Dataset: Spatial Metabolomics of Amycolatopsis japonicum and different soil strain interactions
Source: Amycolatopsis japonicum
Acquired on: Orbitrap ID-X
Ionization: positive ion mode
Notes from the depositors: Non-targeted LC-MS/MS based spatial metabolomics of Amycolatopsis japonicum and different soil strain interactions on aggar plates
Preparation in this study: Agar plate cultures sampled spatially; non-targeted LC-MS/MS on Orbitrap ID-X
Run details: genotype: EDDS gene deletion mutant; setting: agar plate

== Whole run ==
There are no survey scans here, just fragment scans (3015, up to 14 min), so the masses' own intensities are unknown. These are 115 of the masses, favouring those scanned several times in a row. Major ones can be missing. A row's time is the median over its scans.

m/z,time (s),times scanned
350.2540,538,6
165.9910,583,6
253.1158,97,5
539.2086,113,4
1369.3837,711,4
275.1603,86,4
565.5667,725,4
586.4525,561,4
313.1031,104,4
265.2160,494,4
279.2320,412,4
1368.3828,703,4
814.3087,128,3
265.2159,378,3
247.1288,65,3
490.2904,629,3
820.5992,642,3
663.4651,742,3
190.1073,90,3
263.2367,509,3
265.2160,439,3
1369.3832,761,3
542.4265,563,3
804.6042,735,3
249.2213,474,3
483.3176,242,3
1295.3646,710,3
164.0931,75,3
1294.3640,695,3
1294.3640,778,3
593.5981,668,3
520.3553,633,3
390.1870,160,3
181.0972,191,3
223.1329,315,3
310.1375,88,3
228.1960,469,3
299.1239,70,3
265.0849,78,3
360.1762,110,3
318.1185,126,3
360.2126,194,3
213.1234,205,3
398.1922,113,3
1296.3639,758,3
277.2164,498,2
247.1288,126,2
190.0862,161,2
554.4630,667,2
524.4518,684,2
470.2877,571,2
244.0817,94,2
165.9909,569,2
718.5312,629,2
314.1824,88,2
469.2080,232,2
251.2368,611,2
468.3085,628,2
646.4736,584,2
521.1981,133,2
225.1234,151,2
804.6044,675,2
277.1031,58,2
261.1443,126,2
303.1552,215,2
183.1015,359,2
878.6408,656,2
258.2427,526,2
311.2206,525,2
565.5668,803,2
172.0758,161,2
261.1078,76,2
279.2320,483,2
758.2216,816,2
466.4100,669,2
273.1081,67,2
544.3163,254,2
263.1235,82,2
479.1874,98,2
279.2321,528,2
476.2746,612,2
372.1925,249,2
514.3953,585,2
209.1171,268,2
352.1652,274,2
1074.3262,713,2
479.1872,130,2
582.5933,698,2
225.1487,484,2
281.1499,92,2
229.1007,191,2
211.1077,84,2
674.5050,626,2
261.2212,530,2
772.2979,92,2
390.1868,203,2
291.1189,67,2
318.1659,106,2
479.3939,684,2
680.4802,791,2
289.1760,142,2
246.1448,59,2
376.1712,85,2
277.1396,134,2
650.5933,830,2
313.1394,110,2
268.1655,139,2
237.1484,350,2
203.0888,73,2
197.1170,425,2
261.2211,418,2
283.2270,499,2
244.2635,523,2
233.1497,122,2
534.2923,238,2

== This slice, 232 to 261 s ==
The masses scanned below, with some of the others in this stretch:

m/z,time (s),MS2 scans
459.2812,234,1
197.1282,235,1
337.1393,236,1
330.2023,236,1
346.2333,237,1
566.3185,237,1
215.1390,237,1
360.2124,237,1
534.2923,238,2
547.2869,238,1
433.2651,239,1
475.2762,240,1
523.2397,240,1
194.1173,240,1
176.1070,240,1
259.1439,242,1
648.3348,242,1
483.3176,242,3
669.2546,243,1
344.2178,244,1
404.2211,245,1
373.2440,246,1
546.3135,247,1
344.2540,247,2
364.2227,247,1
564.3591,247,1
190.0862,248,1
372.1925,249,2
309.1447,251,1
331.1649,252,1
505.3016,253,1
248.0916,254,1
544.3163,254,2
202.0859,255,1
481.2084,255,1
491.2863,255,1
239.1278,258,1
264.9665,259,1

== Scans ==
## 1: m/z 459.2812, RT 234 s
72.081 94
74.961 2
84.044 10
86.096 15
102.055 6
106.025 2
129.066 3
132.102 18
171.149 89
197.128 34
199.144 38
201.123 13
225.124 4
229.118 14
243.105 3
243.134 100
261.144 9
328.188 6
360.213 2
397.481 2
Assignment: Likely formula C21H38N4O7 ([M+H]+, ion C21H39N4O7+). Confidence 1.00.
Possible structures for C21H38N4O7 [M+H]+ (probability): CC(C)CC(NC(=O)C(CCC(=O)O)NC(=O)C(NC(=O)C(N)C(C)C)C(C)C)C(=O)O (in silico): 13%; CCC(C)C(NC(=O)C(CCC(=O)O)NC(=O)C(NC(=O)C(N)C(C)C)C(C)C)C(=O)O (in silico): 3%; not listed: 84%
Peak formulas, by exact mass: 261.144 C11H21N2O5+; 243.134 C11H19N2O4+; 229.118 C10H17N2O4+; 201.123 C9H17N2O3+; 199.144 C10H19N2O2+; 197.128 C10H17N2O2+; 171.149 C9H19N2O+; 132.102 C6H14NO2+; 102.055 C4H8NO2+; 86.096 C5H12N+; 84.044 C4H6NO+; 72.081 C4H10N+

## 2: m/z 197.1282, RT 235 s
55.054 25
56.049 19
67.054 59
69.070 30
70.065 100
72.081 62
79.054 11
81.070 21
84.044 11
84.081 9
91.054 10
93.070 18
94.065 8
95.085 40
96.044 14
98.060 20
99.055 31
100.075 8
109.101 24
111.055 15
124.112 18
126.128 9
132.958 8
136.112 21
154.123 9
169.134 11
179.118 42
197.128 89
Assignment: The ion is C10H17N2O2+. Confidence 1.00.
Peak formulas, by exact mass: 197.128 precursor; 179.118 C10H15N2O+; 169.134 C9H17N2O+; 154.123 C9H16NO+; 136.112 C9H14N+; 126.128 C8H16N+; 124.112 C8H14N+; 111.055 C5H7N2O+; 109.101 C8H13+; 100.075 C5H10NO+; 99.055 C4H7N2O+; 98.060 C5H8NO+; 96.044 C5H6NO+; 95.085 C7H11+; 94.065 C6H8N+; 93.070 C7H9+; 91.054 C7H7+; 84.081 C5H10N+; 84.044 C4H6NO+; 81.070 C6H9+; 79.054 C6H7+; 72.081 C4H10N+; 70.065 C4H8N+; 69.070 C5H9+; 67.054 C5H7+; 56.049 C3H6N+; 55.054 C4H7+

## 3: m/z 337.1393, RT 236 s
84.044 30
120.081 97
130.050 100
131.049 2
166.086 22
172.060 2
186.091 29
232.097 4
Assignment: Likely formula C16H20N2O6 ([M+H]+, ion C16H21N2O6+). Confidence 1.00. Likely class: Carboxylic acids and derivatives.
Possible structures for C16H20N2O6 [M+H]+ (probability): CC(=O)NC(CCC(=O)NC(Cc1ccccc1)C(=O)O)C(=O)O (in silico): 19%; not listed: 81%
Peak formulas, by exact mass: 186.091 C12H12NO+; 166.086 C9H12NO2+; 130.050 C5H8NO3+; 120.081 C8H10N+; 84.044 C4H6NO+

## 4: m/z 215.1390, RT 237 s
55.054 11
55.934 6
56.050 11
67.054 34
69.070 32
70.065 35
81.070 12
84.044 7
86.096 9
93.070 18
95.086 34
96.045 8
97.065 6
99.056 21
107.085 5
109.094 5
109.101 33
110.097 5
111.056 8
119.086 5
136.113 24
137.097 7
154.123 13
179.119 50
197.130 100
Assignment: The ion is C10H19N2O3+. Possibly formed in the source. Confidence 1.00.
Peak formulas, by exact mass: 154.123 C9H16NO+; 137.097 C9H13O+; 136.113 C9H14N+; 119.086 C9H11+; 111.056 C5H7N2O+; 110.097 C7H12N+; 109.101 C8H13+; 107.085 C8H11+; 99.056 C4H7N2O+; 97.065 C6H9O+; 96.045 C5H6NO+; 95.086 C7H11+; 93.070 C7H9+; 86.096 C5H12N+; 84.044 C4H6NO+; 81.070 C6H9+; 70.065 C4H8N+; 69.070 C5H9+; 67.054 C5H7+; 56.050 C3H6N+; 55.054 C4H7+

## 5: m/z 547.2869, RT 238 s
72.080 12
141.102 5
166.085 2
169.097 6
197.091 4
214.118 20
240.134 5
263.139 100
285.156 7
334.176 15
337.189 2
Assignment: Likely formula C26H38N6O7 ([M+H]+, ion C26H39N6O7+). Confidence 1.00. Likely class: Polypeptides.
Possible structures for C26H38N6O7 [M+H]+ (probability): CC(NC(=O)C(CC(N)=O)NC(=O)C(N)C(C)C)C(=O)N1CCCC1C(=O)NC(Cc1ccccc1)C(=O)O (in silico): 16%; not listed: 84%
Peak formulas, by exact mass: 334.176 C17H24N3O4+; 285.156 C12H21N4O4+; 263.139 C14H19N2O3+; 240.134 C11H18N3O3+; 214.118 C9H16N3O3+; 197.091 C9H13N2O3+; 169.097 C8H13N2O2+; 141.102 C7H13N2O+; 72.080 C4H10N+

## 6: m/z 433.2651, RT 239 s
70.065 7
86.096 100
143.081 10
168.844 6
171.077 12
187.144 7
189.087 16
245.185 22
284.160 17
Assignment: Likely formula C19H36N4O7 ([M+H]+, ion C19H37N4O7+). Confidence 0.99.
Peak formulas, by exact mass: 284.160 C13H22N3O4+; 245.185 C12H25N2O3+; 189.087 C7H13N2O4+; 187.144 C9H19N2O2+; 171.077 C7H11N2O3+; 143.081 C6H11N2O2+; 86.096 C5H12N+; 70.065 C4H8N+

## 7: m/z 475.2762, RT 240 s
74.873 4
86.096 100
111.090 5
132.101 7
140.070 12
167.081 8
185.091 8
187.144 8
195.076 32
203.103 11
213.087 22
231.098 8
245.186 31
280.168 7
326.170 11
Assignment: Likely formula C21H38N4O8 ([M+H]+, ion C21H39N4O8+). Confidence 0.99.
Peak formulas, by exact mass: 326.170 C15H24N3O5+; 245.186 C12H25N2O3+; 231.098 C9H15N2O5+; 213.087 C9H13N2O4+; 203.103 C8H15N2O4+; 195.076 C9H11N2O3+; 187.144 C9H19N2O2+; 185.091 C8H13N2O3+; 167.081 C8H11N2O2+; 140.070 C7H10NO2+; 132.101 C6H14NO2+; 86.096 C5H12N+

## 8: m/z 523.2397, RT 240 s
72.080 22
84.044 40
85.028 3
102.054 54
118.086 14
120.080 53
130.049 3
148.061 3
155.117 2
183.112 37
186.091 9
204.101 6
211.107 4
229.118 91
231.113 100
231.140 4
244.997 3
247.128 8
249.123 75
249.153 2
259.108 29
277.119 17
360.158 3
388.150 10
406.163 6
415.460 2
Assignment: Likely formula C24H34N4O9 ([M+H]+, ion C24H35N4O9+). Confidence 1.00. Likely class: Polypeptides.
Possible structures for C24H34N4O9 [M+H]+ (probability): CC(C)C(NC(=O)C(CCC(=O)O)NC(=O)C(Cc1ccccc1)NC(=O)C(N)CCC(=O)O)C(=O)O (in silico): 22%; not listed: 78%
Peak formulas, by exact mass: 388.150 C19H22N3O6+; 277.119 C14H17N2O4+; 259.108 C14H15N2O3+; 249.123 C13H17N2O3+; 247.128 C10H19N2O5+; 231.113 C13H15N2O2+; 229.118 C10H17N2O4+; 211.107 C10H15N2O3+; 204.101 C12H14NO2+; 186.091 C12H12NO+; 183.112 C9H15N2O2+; 120.080 C8H10N+; 118.086 C5H12NO2+; 102.054 C4H8NO2+; 84.044 C4H6NO+; 72.080 C4H10N+

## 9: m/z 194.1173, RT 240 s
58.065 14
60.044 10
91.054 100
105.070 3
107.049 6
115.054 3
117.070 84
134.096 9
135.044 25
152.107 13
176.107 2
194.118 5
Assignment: The ion is C11H16NO2+. Confidence 1.00.
Peak formulas, by exact mass: 194.118 precursor; 152.107 C9H14NO+; 135.044 C8H7O2+; 134.096 C9H12N+; 117.070 C9H9+; 107.049 C7H7O+; 91.054 C7H7+; 60.044 C2H6NO+; 58.065 C3H8N+

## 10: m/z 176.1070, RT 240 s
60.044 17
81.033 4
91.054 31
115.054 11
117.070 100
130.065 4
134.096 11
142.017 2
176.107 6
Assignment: The ion is C11H14NO+. Confidence 1.00.
Possible structures for C11H13NO [M+H]+ (probability): 4-benzyl-2-methyl-4,5-dihydro-1,3-oxazole, CC1=NC(Cc2ccccc2)CO1: 13%; not listed: 87%
Peak formulas, by exact mass: 176.107 precursor; 134.096 C9H12N+; 117.070 C9H9+; 115.054 C9H7+; 91.054 C7H7+; 81.033 C5H5O+; 60.044 C2H6NO+

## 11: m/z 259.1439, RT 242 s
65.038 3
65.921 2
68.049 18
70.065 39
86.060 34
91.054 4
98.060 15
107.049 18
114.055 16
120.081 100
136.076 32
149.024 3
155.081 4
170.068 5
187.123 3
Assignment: Best formula C15H18N2O2 as [M+H]+; not identified further.
Peak formulas, by exact mass: 136.076 C8H10NO+; 120.081 C8H10N+; 114.055 C5H8NO2+; 107.049 C7H7O+; 98.060 C5H8NO+; 86.060 C4H8NO+; 70.065 C4H8N+; 68.049 C4H6N+

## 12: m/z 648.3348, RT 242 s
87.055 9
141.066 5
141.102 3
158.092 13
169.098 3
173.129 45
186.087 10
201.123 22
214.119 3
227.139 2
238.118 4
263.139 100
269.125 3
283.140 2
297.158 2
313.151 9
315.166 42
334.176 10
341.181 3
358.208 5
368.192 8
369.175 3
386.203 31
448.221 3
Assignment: Likely formula C30H45N7O9 ([M+H]+, ion C30H46N7O9+). Confidence 0.99. Likely class: Carboxylic acids and derivatives.
Possible structures for C30H45N7O9 [M+H]+ (probability): CC(NC(=O)C(CC(N)=O)NC(=O)C(NC(=O)C(N)C(C)O)C(C)C)C(=O)N1CCCC1C(=O)NC(Cc1ccccc1)C(=O)O (in silico): 12%; not listed: 88%
Peak formulas, by exact mass: 386.203 C16H28N5O6+; 368.192 C16H26N5O5+; 358.208 C15H28N5O5+; 315.166 C13H23N4O5+; 313.151 C13H21N4O5+; 263.139 C14H19N2O3+; 201.123 C9H17N2O3+; 186.087 C7H12N3O3+; 173.129 C8H17N2O2+; 158.092 C6H12N3O2+; 141.066 C6H9N2O2+; 87.055 C3H7N2O+

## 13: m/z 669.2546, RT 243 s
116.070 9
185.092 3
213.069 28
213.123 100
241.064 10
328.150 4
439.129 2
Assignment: The ion is C28H41N6O11S+. Confidence 0.94.
Peak formulas, by exact mass: 213.123 C10H17N2O3+; 116.070 C5H10NO2+

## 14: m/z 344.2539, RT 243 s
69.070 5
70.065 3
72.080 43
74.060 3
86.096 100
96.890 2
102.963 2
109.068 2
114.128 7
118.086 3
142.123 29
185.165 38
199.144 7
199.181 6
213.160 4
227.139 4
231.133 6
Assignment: Likely formula C17H33N3O4 ([M+H]+, ion C17H34N3O4+). Confidence 0.95.
Peak formulas, by exact mass: 231.133 C10H19N2O4+; 227.139 C11H19N2O3+; 213.160 C11H21N2O2+; 199.181 C11H23N2O+; 199.144 C10H19N2O2+; 185.165 C10H21N2O+; 142.123 C8H16NO+; 114.128 C7H16N+; 86.096 C5H12N+; 72.080 C4H10N+; 69.070 C5H9+

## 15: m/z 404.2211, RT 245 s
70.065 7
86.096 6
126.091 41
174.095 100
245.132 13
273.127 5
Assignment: Candidate ion formulas, none certain: C18H34N3O5S+ 0.60. If right, neutral C18H33N3O5S, [M+H]+. Under C18H34N3O5S+: assigned ions: 245.132 C11H21N2O2S+, 174.095 C8H16NOS+, 126.091 C7H12NO+, 86.096 C5H12N+, 70.065 C4H8N+.

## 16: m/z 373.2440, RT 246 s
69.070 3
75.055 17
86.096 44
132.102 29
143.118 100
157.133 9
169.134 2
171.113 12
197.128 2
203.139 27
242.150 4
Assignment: Likely formula C17H32N4O5 ([M+H]+, ion C17H33N4O5+). Confidence 0.99.
Peak formulas, by exact mass: 242.150 C11H20N3O3+; 203.139 C9H19N2O3+; 171.113 C8H15N2O2+; 157.133 C8H17N2O+; 143.118 C7H15N2O+; 132.102 C6H14NO2+; 86.096 C5H12N+; 75.055 C2H7N2O+

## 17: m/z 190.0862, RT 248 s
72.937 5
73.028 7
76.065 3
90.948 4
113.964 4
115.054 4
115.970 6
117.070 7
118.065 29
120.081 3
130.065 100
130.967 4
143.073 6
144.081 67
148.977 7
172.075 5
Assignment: Likely formula C11H11NO2 ([M+H]+, ion C11H12NO2+). Confidence 0.89. Likely class: Indoles and derivatives.
Possible structures for C11H11NO2 [M+H]+ (probability): 2-hydroxy-3-(1H-indol-3-yl)propanal, O=CC(O)Cc1c[nH]c2ccccc12: 13%; 2-hydroxy-3-(1H-indol-2-yl)propanal, O=CC(O)Cc1cc2ccccc2[nH]1: 5%; not listed: 82%
Peak formulas, by exact mass: 172.075 C11H10NO+; 144.081 C10H10N+; 130.065 C9H8N+; 118.065 C8H8N+; 117.070 C9H9+; 73.028 C3H5O2+

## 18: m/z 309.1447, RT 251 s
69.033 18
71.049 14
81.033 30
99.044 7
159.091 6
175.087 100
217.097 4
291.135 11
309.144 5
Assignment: Likely formula C15H20N2O5 ([M+H]+, ion C15H21N2O5+). Confidence 0.96. Likely class: Diazanaphthalenes.
Possible structures for C15H20N2O5 [M+H]+ (probability): Cc1cc2ncc(=O)n(CC(O)C(O)C(O)CO)c2cc1C: 44%; not listed: 56%
Peak formulas, by exact mass: 309.144 precursor; 175.087 C10H11N2O+; 159.091 C10H11N2+; 99.044 C5H7O2+; 81.033 C5H5O+; 71.049 C4H7O+; 69.033 C4H5O+

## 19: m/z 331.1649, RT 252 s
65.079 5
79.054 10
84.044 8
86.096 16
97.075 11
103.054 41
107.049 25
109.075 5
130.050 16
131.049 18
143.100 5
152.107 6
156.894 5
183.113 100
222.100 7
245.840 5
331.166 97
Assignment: The ion is C18H23N2O4+. Confidence 0.98.
Possible structures for C18H22N2O4 [M+H]+ (probability): CC(=N)N1C2CC(OC(=O)C(CO)c3ccccc3)CC1C1OC12: 12%; not listed: 88%
Peak formulas, by exact mass: 331.166 precursor; 183.113 C9H15N2O2+; 152.107 C9H14NO+; 131.049 C9H7O+; 130.050 C5H8NO3+; 109.075 C6H9N2+; 107.049 C7H7O+; 103.054 C8H7+; 97.075 C5H9N2+; 86.096 C5H12N+; 84.044 C4H6NO+; 79.054 C6H7+

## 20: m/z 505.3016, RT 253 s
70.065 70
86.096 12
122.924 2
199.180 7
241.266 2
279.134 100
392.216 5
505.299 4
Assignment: Likely formula C26H40N4O6 ([M+H]+, ion C26H41N4O6+). Confidence 1.00. Likely class: Polypeptides.
Peak formulas, by exact mass: 505.299 precursor; 392.216 C20H30N3O5+; 279.134 C14H19N2O4+; 199.180 C11H23N2O+; 86.096 C5H12N+; 70.065 C4H8N+

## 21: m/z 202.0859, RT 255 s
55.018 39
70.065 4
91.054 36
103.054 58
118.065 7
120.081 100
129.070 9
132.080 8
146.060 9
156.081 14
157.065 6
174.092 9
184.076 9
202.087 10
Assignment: The ion is C12H12NO2+. Confidence 1.00.
Peak formulas, by exact mass: 202.087 precursor; 184.076 C12H10NO+; 157.065 C11H9O+; 156.081 C11H10N+; 146.060 C9H8NO+; 132.080 C9H10N+; 129.070 C10H9+; 120.081 C8H10N+; 118.065 C8H8N+; 103.054 C8H7+; 91.054 C7H7+; 55.018 C3H3O+

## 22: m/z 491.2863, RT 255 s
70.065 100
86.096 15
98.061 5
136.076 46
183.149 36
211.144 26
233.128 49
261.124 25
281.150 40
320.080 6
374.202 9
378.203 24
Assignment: Likely formula C25H38N4O6 ([M+H]+, ion C25H39N4O6+). Confidence 1.00. Likely class: Polypeptides.
Possible structures for C25H38N4O6 [M+H]+ (probability): CCC(C)C(N)C(=O)N1CCCC1C(=O)NC(Cc1ccc(O)cc1)C(=O)NC(C(=O)O)C(C)C (in silico): 22%; not listed: 78%
Peak formulas, by exact mass: 281.150 C14H21N2O4+; 233.128 C13H17N2O2+; 211.144 C11H19N2O2+; 183.149 C10H19N2O+; 136.076 C8H10NO+; 86.096 C5H12N+; 70.065 C4H8N+

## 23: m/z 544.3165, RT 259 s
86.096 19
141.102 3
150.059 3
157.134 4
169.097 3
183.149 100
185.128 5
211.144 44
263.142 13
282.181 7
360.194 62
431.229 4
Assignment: Likely formula C25H45N5O6S ([M+H]+, ion C25H46N5O6S+). Confidence 0.99. Likely class: Polypeptides.
Possible structures for C25H45N5O6S [M+H]+ (probability): CCC(C)C(N)C(=O)NC(C)C(=O)N1CCCC1C(=O)NC(C(=O)NC(CCSC)C(=O)O)C(C)CC (in silico): 5%; CCC(C)C(N)C(=O)NC(C)C(=O)N1CCCC1C(=O)NC(CC(C)C)C(=O)NC(CCSC)C(=O)O (in silico): 4%; CSCCC(NC(=O)C(CC(C)C)NC(=O)C1CCCN1C(=O)C(C)NC(=O)C(N)CC(C)C)C(=O)O (in silico): 3%; not listed: 88%
Peak formulas, by exact mass: 360.194 C16H30N3O4S+; 282.181 C14H24N3O3+; 211.144 C11H19N2O2+; 185.128 C9H17N2O2+; 183.149 C10H19N2O+; 157.134 C8H17N2O+; 86.096 C5H12N+

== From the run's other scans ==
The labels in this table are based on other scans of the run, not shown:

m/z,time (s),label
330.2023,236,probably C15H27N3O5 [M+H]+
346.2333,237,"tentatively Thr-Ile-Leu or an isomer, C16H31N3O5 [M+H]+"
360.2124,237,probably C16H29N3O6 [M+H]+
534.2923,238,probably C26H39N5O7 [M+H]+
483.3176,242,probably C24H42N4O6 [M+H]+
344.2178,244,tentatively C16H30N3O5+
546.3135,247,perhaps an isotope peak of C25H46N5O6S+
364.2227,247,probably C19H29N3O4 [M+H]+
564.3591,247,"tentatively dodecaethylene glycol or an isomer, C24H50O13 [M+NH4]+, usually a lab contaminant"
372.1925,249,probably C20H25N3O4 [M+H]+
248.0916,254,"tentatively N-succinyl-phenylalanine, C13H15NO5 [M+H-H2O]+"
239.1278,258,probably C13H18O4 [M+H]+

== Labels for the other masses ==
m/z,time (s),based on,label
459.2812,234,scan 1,probably C21H38N4O7 [M+H]+
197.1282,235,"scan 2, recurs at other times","C10H17N2O2+ (perhaps background, or a peak's tail)"
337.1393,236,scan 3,probably C16H20N2O6 [M+H]+
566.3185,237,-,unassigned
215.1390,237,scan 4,C10H19N2O3+
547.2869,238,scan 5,probably C26H38N6O7 [M+H]+
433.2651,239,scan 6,probably C19H36N4O7 [M+H]+
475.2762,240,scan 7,probably C21H38N4O8 [M+H]+
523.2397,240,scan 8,probably C24H34N4O9 [M+H]+
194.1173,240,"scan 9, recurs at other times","C11H16NO2+ (perhaps background, or a peak's tail)"
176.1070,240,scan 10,C11H14NO+
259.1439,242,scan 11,probably C15H18N2O2 [M+H]+
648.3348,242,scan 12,probably C30H45N7O9 [M+H]+
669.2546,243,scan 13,C28H41N6O11S+
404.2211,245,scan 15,unassigned
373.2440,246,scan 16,probably C17H32N4O5 [M+H]+
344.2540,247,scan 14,probably C17H33N3O4 [M+H]+
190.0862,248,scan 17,probably C11H11NO2 [M+H]+
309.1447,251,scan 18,probably C15H20N2O5 [M+H]+
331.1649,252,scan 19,C18H23N2O4+
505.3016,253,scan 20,probably C26H40N4O6 [M+H]+
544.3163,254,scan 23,probably C25H45N5O6S [M+H]+
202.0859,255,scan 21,C12H12NO2+
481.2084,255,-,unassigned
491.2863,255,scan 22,probably C25H38N4O6 [M+H]+
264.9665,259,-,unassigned